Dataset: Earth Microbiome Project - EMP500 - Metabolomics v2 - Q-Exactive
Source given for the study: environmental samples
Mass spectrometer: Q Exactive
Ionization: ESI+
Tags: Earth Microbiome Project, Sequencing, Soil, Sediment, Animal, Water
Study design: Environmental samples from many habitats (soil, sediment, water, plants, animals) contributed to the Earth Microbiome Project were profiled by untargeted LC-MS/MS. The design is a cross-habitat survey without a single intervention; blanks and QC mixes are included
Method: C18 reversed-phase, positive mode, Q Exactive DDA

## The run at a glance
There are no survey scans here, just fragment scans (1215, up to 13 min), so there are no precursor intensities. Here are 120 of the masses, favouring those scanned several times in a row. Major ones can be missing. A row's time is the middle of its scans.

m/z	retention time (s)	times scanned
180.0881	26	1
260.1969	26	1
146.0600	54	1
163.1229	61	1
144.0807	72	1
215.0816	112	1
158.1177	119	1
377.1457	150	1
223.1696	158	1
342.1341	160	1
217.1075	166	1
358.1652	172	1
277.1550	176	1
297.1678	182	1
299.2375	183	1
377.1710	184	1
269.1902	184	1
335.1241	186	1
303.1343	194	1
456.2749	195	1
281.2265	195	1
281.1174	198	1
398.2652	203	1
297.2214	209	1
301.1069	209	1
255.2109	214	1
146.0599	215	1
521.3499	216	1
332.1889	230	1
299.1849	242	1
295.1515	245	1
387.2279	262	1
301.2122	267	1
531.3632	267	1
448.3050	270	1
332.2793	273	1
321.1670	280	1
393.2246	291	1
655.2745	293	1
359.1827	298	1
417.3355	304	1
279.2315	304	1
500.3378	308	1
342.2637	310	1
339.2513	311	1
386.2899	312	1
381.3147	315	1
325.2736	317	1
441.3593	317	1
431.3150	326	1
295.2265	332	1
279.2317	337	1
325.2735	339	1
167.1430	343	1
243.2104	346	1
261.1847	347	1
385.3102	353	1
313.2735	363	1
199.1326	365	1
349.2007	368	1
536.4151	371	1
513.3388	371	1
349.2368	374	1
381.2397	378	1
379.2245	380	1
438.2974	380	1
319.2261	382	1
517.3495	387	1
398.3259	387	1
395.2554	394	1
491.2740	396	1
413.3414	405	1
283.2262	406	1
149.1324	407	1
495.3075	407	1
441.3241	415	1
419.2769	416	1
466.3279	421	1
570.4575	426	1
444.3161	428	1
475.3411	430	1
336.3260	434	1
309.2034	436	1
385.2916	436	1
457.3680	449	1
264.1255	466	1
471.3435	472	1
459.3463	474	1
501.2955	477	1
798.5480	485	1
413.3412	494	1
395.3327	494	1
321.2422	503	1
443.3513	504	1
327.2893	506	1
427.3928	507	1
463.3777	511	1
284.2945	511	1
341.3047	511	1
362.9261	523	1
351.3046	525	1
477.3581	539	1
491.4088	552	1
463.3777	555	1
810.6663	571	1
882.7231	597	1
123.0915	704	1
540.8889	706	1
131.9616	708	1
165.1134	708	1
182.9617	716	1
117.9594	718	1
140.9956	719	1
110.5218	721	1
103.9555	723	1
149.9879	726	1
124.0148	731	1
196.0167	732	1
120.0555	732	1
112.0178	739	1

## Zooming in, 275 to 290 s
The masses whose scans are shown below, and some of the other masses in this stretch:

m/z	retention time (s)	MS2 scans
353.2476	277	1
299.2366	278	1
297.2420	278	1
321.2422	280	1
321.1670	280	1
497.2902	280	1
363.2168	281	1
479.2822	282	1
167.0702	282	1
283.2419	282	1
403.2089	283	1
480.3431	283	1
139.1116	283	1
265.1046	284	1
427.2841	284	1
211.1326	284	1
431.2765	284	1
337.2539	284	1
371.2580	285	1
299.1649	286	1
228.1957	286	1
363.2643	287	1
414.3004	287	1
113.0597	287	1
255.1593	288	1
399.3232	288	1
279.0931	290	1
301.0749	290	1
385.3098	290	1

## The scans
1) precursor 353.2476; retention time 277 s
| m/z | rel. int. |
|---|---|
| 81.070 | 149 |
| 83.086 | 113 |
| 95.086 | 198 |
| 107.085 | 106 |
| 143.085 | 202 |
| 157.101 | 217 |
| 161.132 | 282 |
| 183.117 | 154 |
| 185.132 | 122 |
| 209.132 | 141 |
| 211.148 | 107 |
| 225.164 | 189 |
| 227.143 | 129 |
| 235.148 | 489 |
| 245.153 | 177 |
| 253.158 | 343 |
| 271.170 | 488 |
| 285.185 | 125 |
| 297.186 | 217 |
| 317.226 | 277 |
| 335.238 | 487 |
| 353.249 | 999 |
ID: Ion formula C24H33O2+; adduct and structure open. Estimated probability 0.99. Class: Steroids and steroid derivatives.
Fragment ions:
  353.249 C24H33O2+ precursor
  335.238 C24H31O+
  317.226 C24H29+
  297.186 C20H25O2+
  285.185 C19H25O2+
  271.170 C18H23O2+
  253.158 C18H21O+
  245.153 C16H21O2+
  235.148 C18H19+
  227.143 C16H19O+
  225.164 C17H21+
  211.148 C16H19+
  209.132 C16H17+
  185.132 C14H17+
  183.117 C14H15+
  161.132 C12H17+
  157.101 C12H13+
  143.085 C11H11+
  107.085 C8H11+
  95.086 C7H11+
  83.086 C6H11+
  81.070 C6H9+

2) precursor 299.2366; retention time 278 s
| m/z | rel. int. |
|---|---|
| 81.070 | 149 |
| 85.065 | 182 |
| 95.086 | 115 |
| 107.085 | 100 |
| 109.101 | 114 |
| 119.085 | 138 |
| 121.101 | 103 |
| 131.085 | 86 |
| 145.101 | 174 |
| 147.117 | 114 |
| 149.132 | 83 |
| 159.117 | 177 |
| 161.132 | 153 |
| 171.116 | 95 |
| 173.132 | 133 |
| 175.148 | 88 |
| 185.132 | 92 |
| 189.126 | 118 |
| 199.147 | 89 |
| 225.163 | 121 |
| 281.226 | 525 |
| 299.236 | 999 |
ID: Ion formula C21H31O+; adduct and structure open. Estimated probability 1.00. Class: Steroids and steroid derivatives.
Fragment ions:
  299.236 C21H31O+ precursor
  281.226 C21H29+
  225.163 C17H21+
  199.147 C15H19+
  189.126 C13H17O+
  185.132 C14H17+
  175.148 C13H19+
  173.132 C13H17+
  171.116 C13H15+
  161.132 C12H17+
  159.117 C12H15+
  149.132 C11H17+
  147.117 C11H15+
  145.101 C11H13+
  131.085 C10H11+
  121.101 C9H13+
  119.085 C9H11+
  109.101 C8H13+
  107.085 C8H11+
  95.086 C7H11+
  85.065 C5H9O+
  81.070 C6H9+

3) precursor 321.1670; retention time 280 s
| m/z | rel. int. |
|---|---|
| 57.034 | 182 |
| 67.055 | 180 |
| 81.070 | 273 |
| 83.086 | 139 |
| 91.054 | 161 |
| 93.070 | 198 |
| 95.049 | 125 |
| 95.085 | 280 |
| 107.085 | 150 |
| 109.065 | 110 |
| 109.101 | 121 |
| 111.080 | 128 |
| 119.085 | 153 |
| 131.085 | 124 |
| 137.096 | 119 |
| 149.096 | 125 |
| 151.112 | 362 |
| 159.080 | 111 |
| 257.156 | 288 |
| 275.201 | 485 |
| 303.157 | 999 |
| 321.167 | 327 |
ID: Ion formula C16H26NaO5+; adduct and structure open. Another ion of the same compound would help confirm this. Estimated probability 0.91.
Fragment ions:
  321.167 C16H26NaO5+ precursor
  303.157 C16H24NaO4+
  159.080 C11H11O+
  151.112 C10H15O+
  149.096 C10H13O+
  137.096 C9H13O+
  131.085 C10H11+
  119.085 C9H11+
  111.080 C7H11O+
  109.101 C8H13+
  109.065 C7H9O+
  107.085 C8H11+
  95.085 C7H11+
  95.049 C6H7O+
  93.070 C7H9+
  91.054 C7H7+
  83.086 C6H11+
  81.070 C6H9+
  67.055 C5H7+
  57.034 C3H5O+

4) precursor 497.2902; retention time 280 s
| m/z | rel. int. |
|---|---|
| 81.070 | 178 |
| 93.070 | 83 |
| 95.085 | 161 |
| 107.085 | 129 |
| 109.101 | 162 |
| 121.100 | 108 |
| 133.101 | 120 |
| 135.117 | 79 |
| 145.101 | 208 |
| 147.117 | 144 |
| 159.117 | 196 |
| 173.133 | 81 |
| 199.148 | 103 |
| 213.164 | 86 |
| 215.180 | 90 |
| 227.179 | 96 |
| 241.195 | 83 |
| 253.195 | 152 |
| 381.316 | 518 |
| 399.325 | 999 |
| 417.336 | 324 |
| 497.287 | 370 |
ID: 5b-Cyprinol sulfate, CC(CCCC(CO)COS(=O)(=O)O)C1CCC2C3C(O)CC4CC(O)CCC4(C)C3CC(O)C12C or a close isomer (C27H48O8S, [M+H-2H2O]+). Estimated probability 0.95. Class: Steroids and steroid derivatives.
Possible structures for C27H48O8S [M+H-2H2O]+ (probability):
  7% CC(CCCC(C)(O)COS(=O)(=O)O)C1CCC2C3C(O)CC4CC(O)CCC4(C)C3CC(O)C12C
  7% 5b-Cyprinol sulfate, CC(CCCC(CO)COS(=O)(=O)O)C1CCC2C3C(O)CC4CC(O)CCC4(C)C3CC(O)C12C
  86% something else
Fragment ions:
  497.287 C27H45O6S+ precursor
  417.336 C27H45O3+
  399.325 C27H43O2+
  253.195 C19H25+
  241.195 C18H25+
  227.179 C17H23+
  215.180 C16H23+
  213.164 C16H21+
  199.148 C15H19+
  173.133 C13H17+
  159.117 C12H15+
  147.117 C11H15+
  145.101 C11H13+
  135.117 C10H15+
  133.101 C10H13+
  121.100 C9H13+
  109.101 C8H13+
  107.085 C8H11+
  95.085 C7H11+
  93.070 C7H9+
  81.070 C6H9+

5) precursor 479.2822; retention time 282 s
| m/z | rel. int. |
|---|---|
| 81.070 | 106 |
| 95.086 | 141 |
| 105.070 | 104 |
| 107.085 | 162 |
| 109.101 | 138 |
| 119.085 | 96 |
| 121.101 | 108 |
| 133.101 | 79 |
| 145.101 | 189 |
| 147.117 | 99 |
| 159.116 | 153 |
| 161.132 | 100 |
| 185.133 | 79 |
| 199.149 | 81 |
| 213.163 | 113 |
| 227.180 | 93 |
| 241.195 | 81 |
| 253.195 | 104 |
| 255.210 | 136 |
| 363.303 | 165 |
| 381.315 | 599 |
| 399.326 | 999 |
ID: Ion C27H43O5S+, likely [M+H-2H2O]+ of C27H46O7S; structure open. Estimated probability 0.79. Class: Steroids and steroid derivatives.
Fragment ions:
  399.326 C27H43O2+
  381.315 C27H41O+
  255.210 C19H27+
  253.195 C19H25+
  241.195 C18H25+
  227.180 C17H23+
  213.163 C16H21+
  199.149 C15H19+
  185.133 C14H17+
  161.132 C12H17+
  159.116 C12H15+
  147.117 C11H15+
  145.101 C11H13+
  133.101 C10H13+
  121.101 C9H13+
  119.085 C9H11+
  109.101 C8H13+
  107.085 C8H11+
  105.070 C8H9+
  95.086 C7H11+
  81.070 C6H9+

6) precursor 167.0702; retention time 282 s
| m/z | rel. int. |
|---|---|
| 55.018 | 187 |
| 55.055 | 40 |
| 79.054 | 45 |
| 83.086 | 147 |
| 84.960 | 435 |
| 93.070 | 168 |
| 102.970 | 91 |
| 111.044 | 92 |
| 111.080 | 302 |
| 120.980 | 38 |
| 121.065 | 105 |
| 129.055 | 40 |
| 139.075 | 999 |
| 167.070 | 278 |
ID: Ion formula C9H11O3+; adduct and structure open. Estimated probability 1.00.
Fragment ions:
  167.070 C9H11O3+ precursor
  139.075 C8H11O2+
  121.065 C8H9O+
  111.080 C7H11O+
  111.044 C6H7O2+
  93.070 C7H9+
  83.086 C6H11+
  79.054 C6H7+
  55.018 C3H3O+

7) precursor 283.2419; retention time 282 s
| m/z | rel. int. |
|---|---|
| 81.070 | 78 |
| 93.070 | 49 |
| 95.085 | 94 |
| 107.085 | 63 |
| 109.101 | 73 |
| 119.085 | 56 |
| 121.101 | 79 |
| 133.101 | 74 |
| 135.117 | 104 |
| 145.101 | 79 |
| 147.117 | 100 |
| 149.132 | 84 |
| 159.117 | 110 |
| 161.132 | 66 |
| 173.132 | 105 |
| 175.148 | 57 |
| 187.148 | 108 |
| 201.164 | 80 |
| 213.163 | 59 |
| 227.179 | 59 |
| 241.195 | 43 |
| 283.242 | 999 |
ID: Ion formula C21H31+; adduct and structure open. Estimated probability 0.95.
Possible structures for C21H34O2 [M+H-2H2O]+ (probability):
  16% C=CC1CCC2C3C(O)CC4CC(O)CCC4(C)C3CCC12C
  9% C=CC1CCC2C3CCC4CC(O)CCC4(C)C3CC(O)C12C
  75% something else
Fragment ions:
  283.242 C21H31+ precursor
  241.195 C18H25+
  227.179 C17H23+
  213.163 C16H21+
  201.164 C15H21+
  187.148 C14H19+
  175.148 C13H19+
  173.132 C13H17+
  161.132 C12H17+
  159.117 C12H15+
  149.132 C11H17+
  147.117 C11H15+
  145.101 C11H13+
  135.117 C10H15+
  133.101 C10H13+
  121.101 C9H13+
  119.085 C9H11+
  109.101 C8H13+
  107.085 C8H11+
  95.085 C7H11+
  93.070 C7H9+
  81.070 C6H9+

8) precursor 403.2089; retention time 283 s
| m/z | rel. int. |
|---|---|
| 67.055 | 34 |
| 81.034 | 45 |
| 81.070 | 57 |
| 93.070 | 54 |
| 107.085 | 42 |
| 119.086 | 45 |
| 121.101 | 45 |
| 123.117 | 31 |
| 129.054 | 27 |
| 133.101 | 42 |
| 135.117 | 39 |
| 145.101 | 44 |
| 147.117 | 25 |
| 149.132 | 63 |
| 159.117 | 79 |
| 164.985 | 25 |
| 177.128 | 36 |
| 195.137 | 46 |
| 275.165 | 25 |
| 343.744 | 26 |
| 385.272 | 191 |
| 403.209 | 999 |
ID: Ion formula probably C21H32NaO6+. Estimated probability 0.54.
Fragment ions:
  403.209 C21H32NaO6+ precursor
  195.137 C12H19O2+
  177.128 C12H17O+
  159.117 C12H15+
  149.132 C11H17+
  147.117 C11H15+
  145.101 C11H13+
  135.117 C10H15+
  133.101 C10H13+
  129.054 C6H9O3+
  123.117 C9H15+
  121.101 C9H13+
  119.086 C9H11+
  107.085 C8H11+
  93.070 C7H9+
  81.070 C6H9+
  81.034 C5H5O+
  67.055 C5H7+

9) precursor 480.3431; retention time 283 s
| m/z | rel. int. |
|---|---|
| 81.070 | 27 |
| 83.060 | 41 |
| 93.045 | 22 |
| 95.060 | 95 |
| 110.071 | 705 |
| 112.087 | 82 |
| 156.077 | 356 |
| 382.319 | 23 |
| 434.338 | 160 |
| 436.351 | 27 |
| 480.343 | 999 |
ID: Ion C26H46N3O5+, likely [M+H]+ of C26H45N3O5; structure open. Estimated probability 0.97. Class: Carboxylic acids and derivatives.
Possible structures for C26H45N3O5 [M+H]+ (probability):
  23% O=C(O)CCCCCCCCCCCCCCCCCCC(=O)NC(Cc1cnc[nH]1)C(=O)O (in silico)
  77% something else
Fragment ions:
  480.343 C26H46N3O5+ precursor
  434.338 C25H44N3O3+
  156.077 C6H10N3O2+
  112.087 C5H10N3+
  110.071 C5H8N3+
  95.060 C5H7N2+
  83.060 C4H7N2+

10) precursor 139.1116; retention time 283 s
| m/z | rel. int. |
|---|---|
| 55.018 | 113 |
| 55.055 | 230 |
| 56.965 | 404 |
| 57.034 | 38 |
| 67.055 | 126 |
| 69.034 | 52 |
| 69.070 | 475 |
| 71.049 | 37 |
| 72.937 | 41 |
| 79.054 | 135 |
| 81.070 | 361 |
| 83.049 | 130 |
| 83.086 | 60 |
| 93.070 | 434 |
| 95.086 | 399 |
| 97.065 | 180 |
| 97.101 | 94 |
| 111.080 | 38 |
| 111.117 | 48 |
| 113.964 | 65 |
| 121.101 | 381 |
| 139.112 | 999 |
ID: Ion formula C9H15O+; adduct and structure open. Estimated probability 1.00.
Fragment ions:
  139.112 C9H15O+ precursor
  121.101 C9H13+
  111.117 C8H15+
  111.080 C7H11O+
  97.101 C7H13+
  97.065 C6H9O+
  95.086 C7H11+
  93.070 C7H9+
  83.086 C6H11+
  83.049 C5H7O+
  81.070 C6H9+
  79.054 C6H7+
  71.049 C4H7O+
  69.070 C5H9+
  69.034 C4H5O+
  67.055 C5H7+
  57.034 C3H5O+
  55.055 C4H7+
  55.018 C3H3O+

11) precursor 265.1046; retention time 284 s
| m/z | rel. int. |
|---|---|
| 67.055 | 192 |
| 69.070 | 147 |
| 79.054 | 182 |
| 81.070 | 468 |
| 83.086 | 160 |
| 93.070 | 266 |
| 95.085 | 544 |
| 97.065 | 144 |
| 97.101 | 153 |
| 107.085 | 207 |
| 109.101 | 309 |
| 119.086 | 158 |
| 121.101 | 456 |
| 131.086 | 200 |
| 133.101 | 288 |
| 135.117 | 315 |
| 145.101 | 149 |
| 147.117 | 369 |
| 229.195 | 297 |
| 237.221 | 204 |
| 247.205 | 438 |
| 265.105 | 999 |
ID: Ion formula probably C12H18NaO5+. Estimated probability 0.67.
Fragment ions:
  265.105 C12H18NaO5+ precursor
  147.117 C11H15+
  145.101 C11H13+
  135.117 C10H15+
  133.101 C10H13+
  131.086 C10H11+
  121.101 C9H13+
  119.086 C9H11+
  109.101 C8H13+
  107.085 C8H11+
  97.101 C7H13+
  97.065 C6H9O+
  95.085 C7H11+
  93.070 C7H9+
  83.086 C6H11+
  81.070 C6H9+
  79.054 C6H7+
  69.070 C5H9+
  67.055 C5H7+

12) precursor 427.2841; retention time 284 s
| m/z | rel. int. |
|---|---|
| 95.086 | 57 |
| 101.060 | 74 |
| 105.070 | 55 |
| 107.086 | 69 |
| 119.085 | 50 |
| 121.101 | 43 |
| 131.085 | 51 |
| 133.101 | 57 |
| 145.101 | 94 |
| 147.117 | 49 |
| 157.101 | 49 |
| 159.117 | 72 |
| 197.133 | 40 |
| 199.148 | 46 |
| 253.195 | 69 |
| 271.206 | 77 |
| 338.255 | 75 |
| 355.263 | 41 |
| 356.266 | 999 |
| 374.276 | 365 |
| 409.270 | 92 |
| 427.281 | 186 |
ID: Ion formula probably C27H39O4+. This scan alone may not settle the call. Some main peaks are unassigned, so the spectrum may be mixed.

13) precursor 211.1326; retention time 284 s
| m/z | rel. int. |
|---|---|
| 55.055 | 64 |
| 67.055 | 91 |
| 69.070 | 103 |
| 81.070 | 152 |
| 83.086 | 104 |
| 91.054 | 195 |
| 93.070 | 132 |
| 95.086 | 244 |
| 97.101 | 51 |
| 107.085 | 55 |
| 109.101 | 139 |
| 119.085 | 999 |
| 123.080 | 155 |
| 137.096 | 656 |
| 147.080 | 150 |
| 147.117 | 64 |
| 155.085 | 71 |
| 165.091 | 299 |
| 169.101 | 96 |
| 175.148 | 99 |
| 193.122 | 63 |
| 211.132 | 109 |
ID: Ion formula C12H19O3+; adduct and structure open. Estimated probability 1.00.
Fragment ions:
  211.132 C12H19O3+ precursor
  193.122 C12H17O2+
  165.091 C10H13O2+
  147.117 C11H15+
  147.080 C10H11O+
  137.096 C9H13O+
  123.080 C8H11O+
  119.085 C9H11+
  109.101 C8H13+
  107.085 C8H11+
  97.101 C7H13+
  95.086 C7H11+
  93.070 C7H9+
  91.054 C7H7+
  83.086 C6H11+
  81.070 C6H9+
  69.070 C5H9+
  67.055 C5H7+
  55.055 C4H7+

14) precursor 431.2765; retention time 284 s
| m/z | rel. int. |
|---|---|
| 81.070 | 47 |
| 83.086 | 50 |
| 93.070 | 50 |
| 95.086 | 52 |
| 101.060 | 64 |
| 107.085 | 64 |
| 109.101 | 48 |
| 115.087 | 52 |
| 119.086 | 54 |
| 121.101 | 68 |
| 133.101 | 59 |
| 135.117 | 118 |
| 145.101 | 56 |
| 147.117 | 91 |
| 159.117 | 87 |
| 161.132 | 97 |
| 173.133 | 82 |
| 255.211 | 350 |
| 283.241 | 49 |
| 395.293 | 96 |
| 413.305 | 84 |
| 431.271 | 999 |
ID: Low-mass fragments fit 173.133 C13H17+, 161.132 C12H17+, 159.117 C12H15+, 147.117 C11H15+, 145.101 C11H13+, 135.117 C10H15+, 133.101 C10H13+, 121.101 C9H13+, 119.086 C9H11+, 115.087 C5H11N2O+, 109.101 C8H13+, 107.085 C8H11+, 101.060 C5H9O2+, 95.086 C7H11+, 93.070 C7H9+, 83.086 C6H11+, 81.070 C6H9+. Candidate ion formulas, none certain: C24H40NaO5+ 0.42. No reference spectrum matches.

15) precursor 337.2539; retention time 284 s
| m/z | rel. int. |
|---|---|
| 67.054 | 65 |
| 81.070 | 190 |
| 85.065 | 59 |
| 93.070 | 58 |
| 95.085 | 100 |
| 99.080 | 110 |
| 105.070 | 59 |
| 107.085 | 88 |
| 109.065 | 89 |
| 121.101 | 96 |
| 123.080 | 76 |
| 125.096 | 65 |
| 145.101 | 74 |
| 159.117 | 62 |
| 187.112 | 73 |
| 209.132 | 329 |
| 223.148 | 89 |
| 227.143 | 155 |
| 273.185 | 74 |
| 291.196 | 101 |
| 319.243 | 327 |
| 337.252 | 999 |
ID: Ion formula C24H33O+; adduct and structure open. Estimated probability 0.92.
Fragment ions:
  337.252 C24H33O+ precursor
  319.243 C24H31+
  227.143 C16H19O+
  223.148 C17H19+
  209.132 C16H17+
  187.112 C13H15O+
  159.117 C12H15+
  145.101 C11H13+
  125.096 C8H13O+
  123.080 C8H11O+
  121.101 C9H13+
  109.065 C7H9O+
  107.085 C8H11+
  105.070 C8H9+
  99.080 C6H11O+
  95.085 C7H11+
  93.070 C7H9+
  85.065 C5H9O+
  81.070 C6H9+
  67.054 C5H7+

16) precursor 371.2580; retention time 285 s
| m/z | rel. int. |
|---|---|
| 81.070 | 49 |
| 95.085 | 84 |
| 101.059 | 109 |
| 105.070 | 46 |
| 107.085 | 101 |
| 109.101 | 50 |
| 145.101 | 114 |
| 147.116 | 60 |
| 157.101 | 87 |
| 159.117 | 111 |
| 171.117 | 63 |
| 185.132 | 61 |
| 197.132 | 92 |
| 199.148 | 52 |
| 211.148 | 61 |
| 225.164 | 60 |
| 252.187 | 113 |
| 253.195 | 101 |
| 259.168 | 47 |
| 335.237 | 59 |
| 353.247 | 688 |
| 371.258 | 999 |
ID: Ion formula C24H35O3+; adduct and structure open. Estimated probability 1.00. Class: Steroids and steroid derivatives.
Fragment ions:
  371.258 C24H35O3+ precursor
  353.247 C24H33O2+
  335.237 C24H31O+
  259.168 C17H23O2+
  253.195 C19H25+
  252.187 C19H24+•
  225.164 C17H21+
  211.148 C16H19+
  199.148 C15H19+
  197.132 C15H17+
  185.132 C14H17+
  171.117 C13H15+
  159.117 C12H15+
  157.101 C12H13+
  147.116 C11H15+
  145.101 C11H13+
  109.101 C8H13+
  107.085 C8H11+
  105.070 C8H9+
  101.059 C5H9O2+
  95.085 C7H11+
  81.070 C6H9+

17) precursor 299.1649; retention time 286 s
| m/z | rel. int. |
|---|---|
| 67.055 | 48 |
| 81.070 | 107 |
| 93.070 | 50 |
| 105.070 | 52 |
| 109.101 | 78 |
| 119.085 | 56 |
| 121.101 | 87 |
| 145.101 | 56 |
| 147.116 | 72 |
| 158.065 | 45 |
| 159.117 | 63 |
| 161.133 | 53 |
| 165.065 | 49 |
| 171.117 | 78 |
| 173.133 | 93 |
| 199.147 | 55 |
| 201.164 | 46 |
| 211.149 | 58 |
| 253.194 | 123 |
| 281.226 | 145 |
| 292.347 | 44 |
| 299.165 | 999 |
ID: Ion formula C19H23O3+; adduct and structure open. This scan alone may not settle the call. Estimated probability 0.92.
Possible structures (probability):
  15% androsta-1,4-diene-3,11,17-trione, CC12C=CC(=O)C=C1CCC1C2C(=O)CC2(C)C(=O)CCC12 as [M+H]+
  12% CC12CCC3C(C=CC4=CC(=O)C=CC43C)C1CCC(=O)O2 as [M+H]+
  5% CC12CCC3(O)C(CCC4=CC(=O)C=CC43C)C1CCC(=O)O2 as [M+H-H2O]+
  4% CC12CCC3C(C=CC4=CC(=O)C=CC43C)C1CC(=O)OC2 as [M+H]+
  4% CC12CCC3C(CCC4=CC(=O)C=CC43C)C1C(O)CC(=O)O2 as [M+H-H2O]+
  60% something else
Fragment ions:
  299.165 C19H23O3+ precursor
  211.149 C16H19+
  201.164 C15H21+
  199.147 C15H19+
  173.133 C13H17+
  171.117 C13H15+
  161.133 C12H17+
  159.117 C12H15+
  147.116 C11H15+
  145.101 C11H13+
  121.101 C9H13+
  119.085 C9H11+
  109.101 C8H13+
  105.070 C8H9+
  93.070 C7H9+
  81.070 C6H9+
  67.055 C5H7+

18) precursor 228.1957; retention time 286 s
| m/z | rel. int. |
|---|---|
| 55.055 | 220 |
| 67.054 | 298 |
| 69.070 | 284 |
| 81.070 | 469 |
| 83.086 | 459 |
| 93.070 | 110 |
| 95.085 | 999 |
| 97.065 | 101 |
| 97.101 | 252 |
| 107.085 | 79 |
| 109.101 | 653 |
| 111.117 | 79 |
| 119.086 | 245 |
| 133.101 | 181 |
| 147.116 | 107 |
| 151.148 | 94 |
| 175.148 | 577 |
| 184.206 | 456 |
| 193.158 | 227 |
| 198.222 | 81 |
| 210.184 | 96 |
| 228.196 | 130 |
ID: Ion formula C13H26NO2+; adduct and structure open. Estimated probability 1.00. Class: Fatty Acyls.
Fragment ions:
  228.196 C13H26NO2+ precursor
  210.184 C13H24NO+
  193.158 C13H21O+
  184.206 C12H26N+
  175.148 C13H19+
  151.148 C11H19+
  147.116 C11H15+
  133.101 C10H13+
  119.086 C9H11+
  111.117 C8H15+
  109.101 C8H13+
  107.085 C8H11+
  97.101 C7H13+
  97.065 C6H9O+
  95.085 C7H11+
  93.070 C7H9+
  83.086 C6H11+
  81.070 C6H9+
  69.070 C5H9+
  67.054 C5H7+
  55.055 C4H7+

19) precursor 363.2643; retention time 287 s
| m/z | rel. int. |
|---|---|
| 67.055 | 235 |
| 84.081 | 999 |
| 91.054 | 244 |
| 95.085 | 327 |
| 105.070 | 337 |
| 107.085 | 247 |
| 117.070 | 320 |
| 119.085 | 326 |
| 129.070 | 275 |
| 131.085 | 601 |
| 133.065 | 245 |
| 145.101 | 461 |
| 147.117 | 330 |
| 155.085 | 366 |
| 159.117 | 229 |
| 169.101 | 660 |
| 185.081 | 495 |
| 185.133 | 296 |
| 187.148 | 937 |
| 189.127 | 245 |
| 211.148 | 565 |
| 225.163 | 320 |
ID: Ion formula C21H35N2O3+; adduct and structure open. This scan alone may not settle the call. Estimated probability 0.96.
Fragment ions:
  189.127 C13H17O+
  187.148 C14H19+
  185.133 C14H17+
  169.101 C13H13+
  159.117 C12H15+
  155.085 C12H11+
  147.117 C11H15+
  145.101 C11H13+
  133.065 C9H9O+
  131.085 C10H11+
  129.070 C10H9+
  119.085 C9H11+
  117.070 C9H9+
  107.085 C8H11+
  105.070 C8H9+
  95.085 C7H11+
  91.054 C7H7+
  84.081 C5H10N+
  67.055 C5H7+

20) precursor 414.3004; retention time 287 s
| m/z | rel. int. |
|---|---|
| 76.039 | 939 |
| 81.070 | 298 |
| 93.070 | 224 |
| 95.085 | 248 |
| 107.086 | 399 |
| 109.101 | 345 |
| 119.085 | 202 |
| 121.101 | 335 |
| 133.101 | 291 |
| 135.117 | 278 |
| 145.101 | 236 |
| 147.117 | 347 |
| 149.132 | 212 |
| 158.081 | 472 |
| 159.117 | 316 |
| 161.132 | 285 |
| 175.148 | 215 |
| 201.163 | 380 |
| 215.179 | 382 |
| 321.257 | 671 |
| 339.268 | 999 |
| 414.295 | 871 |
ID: [M+H-2H2O]+, C26H43NO5, O=C(O)CNC(=O)CCC(C)C1CCC2C3C(O)CC4CC(O)CCC4(C)C3CCC12C, Glycoursodeoxycholic acid [level 2] The isomer glycodeoxycholic acid (CC(CCC(=O)NCC(=O)O)C1CCC2C3CCC4CC(O)CCC4(C)C3CC(O)C12C) fits about as well. Class: Steroids and steroid derivatives.
Fragment ions:
  339.268 C24H35O+
  321.257 C24H33+
  215.179 C16H23+
  201.163 C15H21+
  175.148 C13H19+
  161.132 C12H17+
  159.117 C12H15+
  158.081 C7H12NO3+
  149.132 C11H17+
  147.117 C11H15+
  145.101 C11H13+
  135.117 C10H15+
  133.101 C10H13+
  121.101 C9H13+
  119.085 C9H11+
  109.101 C8H13+
  107.086 C8H11+
  95.085 C7H11+
  93.070 C7H9+
  81.070 C6H9+
  76.039 C2H6NO2+

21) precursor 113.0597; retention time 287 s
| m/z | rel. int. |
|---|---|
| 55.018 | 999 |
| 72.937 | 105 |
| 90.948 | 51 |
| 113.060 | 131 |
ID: Ion C6H9O2+, likely [M+H]+ of C6H8O2; structure open. This scan alone may not settle the call. Estimated probability 0.91.
Possible structures for C6H8O2 [M+H]+ (probability):
  15% 2-(Methoxymethyl)furan, COCc1ccco1
  4% 4-methoxy-4H-pyran, COC1C=COC=C1
  3% 3-methoxy-2-methylfuran, COc1ccoc1C
  78% something else
Fragment ions:
  113.060 C6H9O2+ precursor
  55.018 C3H3O+

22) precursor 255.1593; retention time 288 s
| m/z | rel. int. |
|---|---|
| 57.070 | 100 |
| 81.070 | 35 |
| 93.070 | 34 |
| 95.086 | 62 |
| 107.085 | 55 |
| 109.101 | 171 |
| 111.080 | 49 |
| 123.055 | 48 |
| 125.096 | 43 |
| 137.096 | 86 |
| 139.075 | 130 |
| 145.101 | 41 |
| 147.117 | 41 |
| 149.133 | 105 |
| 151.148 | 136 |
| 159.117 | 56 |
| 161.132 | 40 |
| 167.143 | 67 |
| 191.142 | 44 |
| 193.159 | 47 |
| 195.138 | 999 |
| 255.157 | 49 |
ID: Ion C14H23O4+, likely [M+H]+ of C14H22O4; structure open. Estimated probability 0.89.
Fragment ions:
  255.157 C14H23O4+ precursor
  195.138 C12H19O2+
  193.159 C13H21O+
  191.142 C13H19O+
  167.143 C11H19O+
  161.132 C12H17+
  159.117 C12H15+
  151.148 C11H19+
  149.133 C11H17+
  147.117 C11H15+
  145.101 C11H13+
  139.075 C8H11O2+
  137.096 C9H13O+
  125.096 C8H13O+
  111.080 C7H11O+
  109.101 C8H13+
  107.085 C8H11+
  95.086 C7H11+
  57.070 C4H9+

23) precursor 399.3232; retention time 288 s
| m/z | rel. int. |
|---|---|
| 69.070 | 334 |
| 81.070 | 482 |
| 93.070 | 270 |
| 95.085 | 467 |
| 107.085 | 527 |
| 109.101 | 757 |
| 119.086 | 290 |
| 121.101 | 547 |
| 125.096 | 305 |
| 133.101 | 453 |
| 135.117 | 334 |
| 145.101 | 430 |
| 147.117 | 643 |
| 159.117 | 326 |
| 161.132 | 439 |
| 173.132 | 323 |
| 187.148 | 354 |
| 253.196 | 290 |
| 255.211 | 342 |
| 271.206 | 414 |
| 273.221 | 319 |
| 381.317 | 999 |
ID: Ion formula probably C22H43N2O4+. This scan alone may not settle the call. Estimated probability 0.66.
Fragment ions:
  273.221 C19H29O+
  271.206 C19H27O+
  255.211 C19H27+
  253.196 C19H25+
  187.148 C14H19+
  173.132 C13H17+
  161.132 C12H17+
  159.117 C12H15+
  147.117 C11H15+
  145.101 C11H13+
  135.117 C10H15+
  133.101 C10H13+
  125.096 C8H13O+
  121.101 C9H13+
  119.086 C9H11+
  109.101 C8H13+
  107.085 C8H11+
  95.085 C7H11+
  93.070 C7H9+
  81.070 C6H9+
  69.070 C5H9+

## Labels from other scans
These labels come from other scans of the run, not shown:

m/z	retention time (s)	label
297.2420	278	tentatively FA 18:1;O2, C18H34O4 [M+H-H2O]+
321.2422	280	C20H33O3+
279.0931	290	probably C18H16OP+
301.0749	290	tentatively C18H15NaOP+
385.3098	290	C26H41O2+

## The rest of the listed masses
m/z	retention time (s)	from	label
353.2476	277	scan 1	C24H33O2+
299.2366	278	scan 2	C21H31O+
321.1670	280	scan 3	probably C16H26NaO5+
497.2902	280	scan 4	5b-Cyprinol sulfate or an isomer, C27H48O8S [M+H-2H2O]+
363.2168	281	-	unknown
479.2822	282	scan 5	probably C27H46O7S [M+H-2H2O]+
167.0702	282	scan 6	C9H11O3+
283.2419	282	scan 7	C21H31+
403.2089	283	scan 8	tentatively C21H32NaO6+
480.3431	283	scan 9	probably C26H45N3O5 [M+H]+
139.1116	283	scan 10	C9H15O+
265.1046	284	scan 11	tentatively C12H18NaO5+
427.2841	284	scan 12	tentatively C27H39O4+ (the spectrum may be mixed)
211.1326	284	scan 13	C12H19O3+
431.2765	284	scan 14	unknown
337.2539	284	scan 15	C24H33O+
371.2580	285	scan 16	C24H35O3+
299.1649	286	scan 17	probably C19H23O3+
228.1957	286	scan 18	C13H26NO2+
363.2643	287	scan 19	probably C21H35N2O3+
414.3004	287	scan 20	putatively Glycoursodeoxycholic acid or an isomer, C26H43NO5 [M+H-2H2O]+
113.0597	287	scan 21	probably C6H8O2 [M+H]+
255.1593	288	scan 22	probably C14H22O4 [M+H]+
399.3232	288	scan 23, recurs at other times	tentatively C22H43N2O4+ (perhaps background, or a peak's tail)